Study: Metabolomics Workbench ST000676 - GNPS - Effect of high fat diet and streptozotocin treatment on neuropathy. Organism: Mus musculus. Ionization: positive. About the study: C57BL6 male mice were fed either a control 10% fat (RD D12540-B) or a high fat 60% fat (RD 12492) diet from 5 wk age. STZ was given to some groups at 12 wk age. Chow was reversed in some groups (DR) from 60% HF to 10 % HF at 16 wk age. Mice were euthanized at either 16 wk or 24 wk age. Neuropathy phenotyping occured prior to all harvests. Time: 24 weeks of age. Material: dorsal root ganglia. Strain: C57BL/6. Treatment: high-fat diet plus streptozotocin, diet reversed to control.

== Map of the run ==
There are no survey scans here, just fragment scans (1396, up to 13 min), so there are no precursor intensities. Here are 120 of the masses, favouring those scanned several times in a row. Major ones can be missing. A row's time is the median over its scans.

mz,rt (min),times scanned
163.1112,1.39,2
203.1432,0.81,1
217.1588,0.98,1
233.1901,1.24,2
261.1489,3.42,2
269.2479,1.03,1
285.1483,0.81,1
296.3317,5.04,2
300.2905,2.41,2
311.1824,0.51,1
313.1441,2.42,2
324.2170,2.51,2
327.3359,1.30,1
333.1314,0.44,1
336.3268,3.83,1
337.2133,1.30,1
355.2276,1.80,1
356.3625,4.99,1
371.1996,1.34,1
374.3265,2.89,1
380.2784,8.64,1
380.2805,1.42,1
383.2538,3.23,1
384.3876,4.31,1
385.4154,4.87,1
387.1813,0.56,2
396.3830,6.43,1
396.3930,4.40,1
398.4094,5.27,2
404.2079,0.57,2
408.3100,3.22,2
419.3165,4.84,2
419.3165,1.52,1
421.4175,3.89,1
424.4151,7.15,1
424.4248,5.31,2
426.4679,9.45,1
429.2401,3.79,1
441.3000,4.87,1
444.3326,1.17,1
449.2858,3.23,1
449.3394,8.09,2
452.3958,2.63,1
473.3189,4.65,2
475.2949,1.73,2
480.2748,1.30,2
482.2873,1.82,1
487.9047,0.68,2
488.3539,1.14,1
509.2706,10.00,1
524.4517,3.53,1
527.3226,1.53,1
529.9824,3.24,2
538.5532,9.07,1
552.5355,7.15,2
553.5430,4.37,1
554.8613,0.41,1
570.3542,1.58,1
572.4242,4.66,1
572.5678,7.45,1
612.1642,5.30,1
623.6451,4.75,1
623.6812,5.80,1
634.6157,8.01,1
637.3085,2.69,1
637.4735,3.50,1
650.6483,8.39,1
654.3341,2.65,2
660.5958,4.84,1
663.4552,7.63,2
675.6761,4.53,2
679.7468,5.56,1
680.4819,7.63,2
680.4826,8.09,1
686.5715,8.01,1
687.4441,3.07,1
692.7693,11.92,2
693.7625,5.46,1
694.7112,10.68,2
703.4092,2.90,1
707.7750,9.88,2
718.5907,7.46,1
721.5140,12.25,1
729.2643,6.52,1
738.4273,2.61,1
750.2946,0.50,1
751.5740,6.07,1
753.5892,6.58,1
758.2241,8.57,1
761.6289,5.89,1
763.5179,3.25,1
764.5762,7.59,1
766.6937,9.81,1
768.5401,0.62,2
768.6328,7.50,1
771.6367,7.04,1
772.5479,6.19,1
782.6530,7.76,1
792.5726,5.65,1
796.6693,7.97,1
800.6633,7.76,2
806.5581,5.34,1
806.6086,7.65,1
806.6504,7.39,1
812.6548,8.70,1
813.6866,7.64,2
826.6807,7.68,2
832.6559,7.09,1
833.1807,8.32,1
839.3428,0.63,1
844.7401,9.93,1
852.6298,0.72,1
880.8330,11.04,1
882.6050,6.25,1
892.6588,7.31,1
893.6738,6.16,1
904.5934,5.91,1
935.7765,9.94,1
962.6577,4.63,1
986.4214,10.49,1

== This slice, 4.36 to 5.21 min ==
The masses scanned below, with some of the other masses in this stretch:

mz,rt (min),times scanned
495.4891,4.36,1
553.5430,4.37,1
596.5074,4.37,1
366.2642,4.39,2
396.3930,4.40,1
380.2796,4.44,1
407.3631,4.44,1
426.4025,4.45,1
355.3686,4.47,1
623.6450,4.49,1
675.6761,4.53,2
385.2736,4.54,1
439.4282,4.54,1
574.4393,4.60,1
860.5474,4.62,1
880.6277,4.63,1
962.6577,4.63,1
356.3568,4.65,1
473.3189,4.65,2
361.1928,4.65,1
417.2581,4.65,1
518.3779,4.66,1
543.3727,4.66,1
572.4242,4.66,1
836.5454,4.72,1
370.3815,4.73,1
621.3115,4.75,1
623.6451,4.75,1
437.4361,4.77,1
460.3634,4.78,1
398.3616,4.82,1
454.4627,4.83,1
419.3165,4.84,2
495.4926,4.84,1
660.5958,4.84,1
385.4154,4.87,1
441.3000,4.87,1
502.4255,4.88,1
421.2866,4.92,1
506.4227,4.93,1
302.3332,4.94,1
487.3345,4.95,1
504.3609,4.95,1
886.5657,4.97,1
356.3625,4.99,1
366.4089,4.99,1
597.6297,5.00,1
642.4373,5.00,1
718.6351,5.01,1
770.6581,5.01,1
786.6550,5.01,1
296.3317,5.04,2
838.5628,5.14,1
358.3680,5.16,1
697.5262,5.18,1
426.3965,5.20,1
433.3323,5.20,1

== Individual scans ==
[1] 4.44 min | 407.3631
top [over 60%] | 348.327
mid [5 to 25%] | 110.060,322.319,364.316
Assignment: Candidate ion formulas, none certain: C25H47N2O2+, score 0.12.

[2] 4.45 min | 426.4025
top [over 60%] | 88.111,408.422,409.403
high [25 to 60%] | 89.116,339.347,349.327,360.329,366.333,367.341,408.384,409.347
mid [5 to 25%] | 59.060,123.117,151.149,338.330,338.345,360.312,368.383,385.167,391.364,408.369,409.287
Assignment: Neutral losses: H2O + NH3 to 391.364. By mass alone: 151.149 C11H19+, 123.117 C9H15+, 88.111 C5H14N+, 59.060 C2H7N2+.

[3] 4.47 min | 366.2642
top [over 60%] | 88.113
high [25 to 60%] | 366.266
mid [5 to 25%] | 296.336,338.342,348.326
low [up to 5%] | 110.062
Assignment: By mass alone: 88.113 C5H14N+. Candidate ion formulas, none certain: C21H36NO4+, score 0.55.

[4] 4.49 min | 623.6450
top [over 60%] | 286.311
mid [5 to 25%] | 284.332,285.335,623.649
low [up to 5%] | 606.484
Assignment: Candidate ion formulas, none certain: C40H83N2O2+, score 0.29.

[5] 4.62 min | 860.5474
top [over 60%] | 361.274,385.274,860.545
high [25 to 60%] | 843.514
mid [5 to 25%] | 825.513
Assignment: Best ion formula, uncertain: C48H79NO10P+.
Fragment ions: 361.274 C23H37O3+; 385.274 C25H37O3+; 843.514 C48H76O10P+ (NH3 lost); 860.545 precursor

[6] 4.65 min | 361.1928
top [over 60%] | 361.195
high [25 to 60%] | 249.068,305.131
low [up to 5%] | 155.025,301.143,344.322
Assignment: C21H30O3P+; most likely C21H29O3P as [M+H]+. No structure assigned. (p = 0.96). Likely class: Benzene and substituted derivatives.
Fragment ions: 249.068 C13H14O3P+; 305.131 C17H22O3P+ (C4H8 lost); 361.195 precursor

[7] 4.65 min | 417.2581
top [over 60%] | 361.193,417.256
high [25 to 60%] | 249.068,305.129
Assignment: C25H38O3P+; most likely C25H37O3P as [M+H]+. No structure assigned. (p = 0.90). Likely class: Benzene and substituted derivatives.
Structure candidates for C25H37O3P [M+H]+, most likely first: CC(C)(C)c1ccc(OP(C)(=O)Oc2ccc(C(C)(C)C)cc2C(C)(C)C)cc1 (in silico) 0.08; Cc1ccc(OP(O)Oc2ccc(C(C)(C)C)cc2C(C)(C)C)c(C(C)(C)C)c1 0.05; Cc1cc(C(C)(C)C)ccc1OP(O)Oc1ccc(C(C)(C)C)cc1C(C)(C)C 0.04; other 0.83
Fragment ions: 249.068 C13H14O3P+; 305.129 C17H22O3P+; 361.193 C21H30O3P+ (C4H8 lost); 417.256 precursor

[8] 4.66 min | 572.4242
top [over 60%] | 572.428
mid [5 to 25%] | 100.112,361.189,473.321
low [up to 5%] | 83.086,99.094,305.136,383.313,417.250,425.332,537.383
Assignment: By mass alone: 100.112 C6H14N+, 83.086 C6H11+.

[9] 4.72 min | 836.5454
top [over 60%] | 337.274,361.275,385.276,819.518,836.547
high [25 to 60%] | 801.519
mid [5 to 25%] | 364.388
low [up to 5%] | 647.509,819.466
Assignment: Ion formula C46H79NO10P+; adduct and structure open. (p = 0.99). Likely class: Glycerophospholipids.
Fragment ions: 337.274 C21H37O3+; 361.275 C23H37O3+; 819.518 C46H76O10P+ (NH3 lost); 836.547 precursor

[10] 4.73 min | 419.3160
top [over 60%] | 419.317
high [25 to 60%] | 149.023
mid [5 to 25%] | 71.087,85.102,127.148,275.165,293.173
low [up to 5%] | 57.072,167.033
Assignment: Likely Diisononyl phthalate, CC(C)CCCCCCOC(=O)c1ccccc1C(=O)OCCCCCCC(C)C or a close isomer (C26H42O4, [M+H]+). (p = 0.76). Likely class: Benzene and substituted derivatives.
Fragment ions: 85.102 C6H13+; 127.148 C9H19+; 149.023 C8H5O3+; 167.033 C8H7O4+; 275.165 C17H23O3+; 293.173 C17H25O4+; 419.317 precursor

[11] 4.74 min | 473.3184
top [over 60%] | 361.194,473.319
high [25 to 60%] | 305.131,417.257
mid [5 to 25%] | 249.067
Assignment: Best ion formula, uncertain: C29H46O3P+. (p = 0.72). Likely class: Benzene and substituted derivatives.
Fragment ions: 249.067 C13H14O3P+; 305.131 C17H22O3P+; 361.194 C21H30O3P+; 417.257 C25H38O3P+ (C4H8 lost); 473.319 precursor

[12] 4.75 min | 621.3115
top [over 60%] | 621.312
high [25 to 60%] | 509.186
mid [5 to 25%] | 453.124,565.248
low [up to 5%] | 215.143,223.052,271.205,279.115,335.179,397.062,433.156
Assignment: C33H51O7P2+; most likely C33H50O7P2 as [M+H]+. No structure assigned. (p = 0.93). Likely class: Benzene and substituted derivatives.
Fragment ions: 215.143 C15H19O+; 223.052 C11H12O3P+; 271.205 C19H27O+; 335.179 C26H23+; 433.156 C19H31O7P2+; 453.124 C21H27O7P2+; 509.186 C25H35O7P2+; 565.248 C29H43O7P2+ (C4H8 lost); 621.312 precursor

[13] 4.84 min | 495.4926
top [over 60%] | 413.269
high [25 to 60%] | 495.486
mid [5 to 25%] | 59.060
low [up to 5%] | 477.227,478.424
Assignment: Best ion formula, uncertain: C31H63N2O2+. Another ion of the same compound would help confirm this.

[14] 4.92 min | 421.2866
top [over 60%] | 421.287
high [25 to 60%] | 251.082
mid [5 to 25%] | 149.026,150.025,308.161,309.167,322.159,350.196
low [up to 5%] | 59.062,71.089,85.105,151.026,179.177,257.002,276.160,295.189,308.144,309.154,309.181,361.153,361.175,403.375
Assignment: Best ion formula, uncertain: C27H37N2O2+.

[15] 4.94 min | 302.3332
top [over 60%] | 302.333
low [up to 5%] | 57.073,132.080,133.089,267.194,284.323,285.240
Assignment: Neutral losses: H2O to 284.323.

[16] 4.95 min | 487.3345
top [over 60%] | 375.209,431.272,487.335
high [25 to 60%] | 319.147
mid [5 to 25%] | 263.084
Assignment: C30H48O3P+; most likely C30H47O3P as [M+H]+. No structure assigned. (p = 0.98).
Structure candidates for C30H47O3P [M+H]+, most likely first: CCP(=O)(Oc1ccc(C(C)(C)C)cc1C(C)(C)C)Oc1ccc(C(C)(C)C)cc1C(C)(C)C (in silico) 0.08; bis(2,4-ditert-butyl-6-methylphenyl) hydrogen phosphite, Cc1cc(C(C)(C)C)cc(C(C)(C)C)c1OP(O)Oc1c(C)cc(C(C)(C)C)cc1C(C)(C)C 0.06; bis(2,4-ditert-butylphenyl) ethyl phosphite, CCOP(Oc1ccc(C(C)(C)C)cc1C(C)(C)C)Oc1ccc(C(C)(C)C)cc1C(C)(C)C 0.04; bis(2,6-ditert-butyl-4-methylphenyl) hydrogen phosphite, Cc1cc(C(C)(C)C)c(OP(O)Oc2c(C(C)(C)C)cc(C)cc2C(C)(C)C)c(C(C)(C)C)c1 0.04; other 0.78
Fragment ions: 319.147 C18H24O3P+; 375.209 C22H32O3P+; 431.272 C26H40O3P+ (C4H8 lost); 487.335 precursor

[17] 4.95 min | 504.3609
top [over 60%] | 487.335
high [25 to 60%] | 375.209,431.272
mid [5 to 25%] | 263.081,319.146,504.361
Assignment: Elutes with scan 16, and the two masses fit one molecule, C30H47O3P, as [M+H]+ there and [M+NH4]+ here. That would make the ion C30H51NO3P+.
Fragment ions: 319.146 C18H24O3P+; 375.209 C22H32O3P+; 431.272 C26H40O3P+ (C4H11N lost); 487.335 C30H48O3P+ (NH3 lost); 504.361 precursor

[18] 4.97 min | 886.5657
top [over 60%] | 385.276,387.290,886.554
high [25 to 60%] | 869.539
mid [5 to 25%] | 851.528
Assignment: Ion formula C50H81NO10P+; adduct and structure open. (p = 0.99). Likely class: Glycerophospholipids.
Fragment ions: 387.290 C25H39O3+; 886.554 precursor

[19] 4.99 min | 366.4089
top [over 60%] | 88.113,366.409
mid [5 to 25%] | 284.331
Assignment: Best ion formula, uncertain: C25H52N+. (p = 0.59).
Fragment ions: 88.113 C5H14N+; 284.331 C19H42N+ (C6H10 lost); 366.409 precursor

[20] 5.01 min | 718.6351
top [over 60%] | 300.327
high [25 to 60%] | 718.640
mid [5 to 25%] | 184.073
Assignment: Candidate ion formulas, none certain: C45H84NO5+, score 0.60.

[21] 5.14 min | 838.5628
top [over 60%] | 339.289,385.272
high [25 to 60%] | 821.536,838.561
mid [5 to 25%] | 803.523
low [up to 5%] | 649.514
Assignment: Best ion formula, uncertain: C46H81NO10P+.
Fragment ions: 339.289 C21H39O3+; 803.523 C46H76O9P+ (H2O + NH3 lost); 821.536 C46H78O10P+ (NH3 lost); 838.561 precursor

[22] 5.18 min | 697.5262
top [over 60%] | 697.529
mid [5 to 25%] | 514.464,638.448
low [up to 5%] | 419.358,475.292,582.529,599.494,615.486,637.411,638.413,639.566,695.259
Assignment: [M+Na]+ of SM 32:1;O2, C37H75N2O6P. (p = 0.91).
Fragment ions: 419.358 C24H48N2NaO2+; 638.448 C34H66NNaO6P+ (C3H9N lost); 697.529 precursor

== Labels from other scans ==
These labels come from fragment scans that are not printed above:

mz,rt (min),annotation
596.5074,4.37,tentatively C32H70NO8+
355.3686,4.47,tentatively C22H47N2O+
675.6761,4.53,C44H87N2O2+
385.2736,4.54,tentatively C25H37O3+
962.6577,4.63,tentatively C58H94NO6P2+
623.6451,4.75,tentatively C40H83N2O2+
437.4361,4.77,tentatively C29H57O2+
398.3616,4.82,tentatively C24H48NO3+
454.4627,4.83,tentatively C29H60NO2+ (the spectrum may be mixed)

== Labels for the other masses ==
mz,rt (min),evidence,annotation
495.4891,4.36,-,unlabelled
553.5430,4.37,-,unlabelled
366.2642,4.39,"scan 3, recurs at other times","unlabelled (perhaps background, or a peak's tail)"
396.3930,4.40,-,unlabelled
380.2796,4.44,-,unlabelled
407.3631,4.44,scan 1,unlabelled
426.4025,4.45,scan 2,unlabelled
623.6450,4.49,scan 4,unlabelled
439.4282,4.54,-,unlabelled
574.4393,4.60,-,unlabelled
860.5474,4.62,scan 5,tentatively C48H79NO10P+
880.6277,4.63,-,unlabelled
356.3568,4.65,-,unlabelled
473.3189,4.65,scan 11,tentatively C29H46O3P+
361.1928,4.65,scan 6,probably C21H29O3P [M+H]+
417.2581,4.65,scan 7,probably C25H37O3P [M+H]+
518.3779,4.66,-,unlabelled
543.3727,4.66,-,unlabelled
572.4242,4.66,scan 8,unlabelled
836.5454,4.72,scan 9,C46H79NO10P+
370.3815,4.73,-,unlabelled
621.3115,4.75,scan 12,probably C33H50O7P2 [M+H]+
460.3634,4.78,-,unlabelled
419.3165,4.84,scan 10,"likely Diisononyl phthalate or an isomer, C26H42O4 [M+H]+, usually a lab contaminant"
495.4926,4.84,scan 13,tentatively C31H63N2O2+
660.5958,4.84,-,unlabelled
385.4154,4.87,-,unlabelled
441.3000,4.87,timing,"probably [M+Na]+ of the molecule that gives 419.3165 (likely Diisononyl phthalate or an isomer), usually a lab contaminant"
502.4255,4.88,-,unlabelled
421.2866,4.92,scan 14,tentatively C27H37N2O2+
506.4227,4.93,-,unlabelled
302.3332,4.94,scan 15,unlabelled
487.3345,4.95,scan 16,probably C30H47O3P [M+H]+
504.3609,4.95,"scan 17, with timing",probably [M+NH4]+ of the molecule that gives 487.3345 (C30H47O3P)
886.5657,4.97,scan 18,C50H81NO10P+
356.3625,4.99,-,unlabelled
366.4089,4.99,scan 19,tentatively C25H52N+
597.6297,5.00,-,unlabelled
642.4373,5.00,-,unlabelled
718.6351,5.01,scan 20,unlabelled
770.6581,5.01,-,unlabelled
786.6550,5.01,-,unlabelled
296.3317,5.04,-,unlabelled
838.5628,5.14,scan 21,tentatively C46H81NO10P+
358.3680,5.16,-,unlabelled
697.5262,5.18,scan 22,"SM 32:1;O2, C37H75N2O6P [M+Na]+"
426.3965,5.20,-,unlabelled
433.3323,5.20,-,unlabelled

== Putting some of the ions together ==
- At 4.84 min, 2 masses probably come from one molecule, likely Diisononyl phthalate or an isomer (C26H42O4), usually a lab contaminant: 419.3165 [M+H]+ and 441.3000 [M+Na]+.
- At 4.95 min, 2 masses probably come from one molecule, C30H47O3P: 487.3345 [M+H]+ and 504.3609 [M+NH4]+.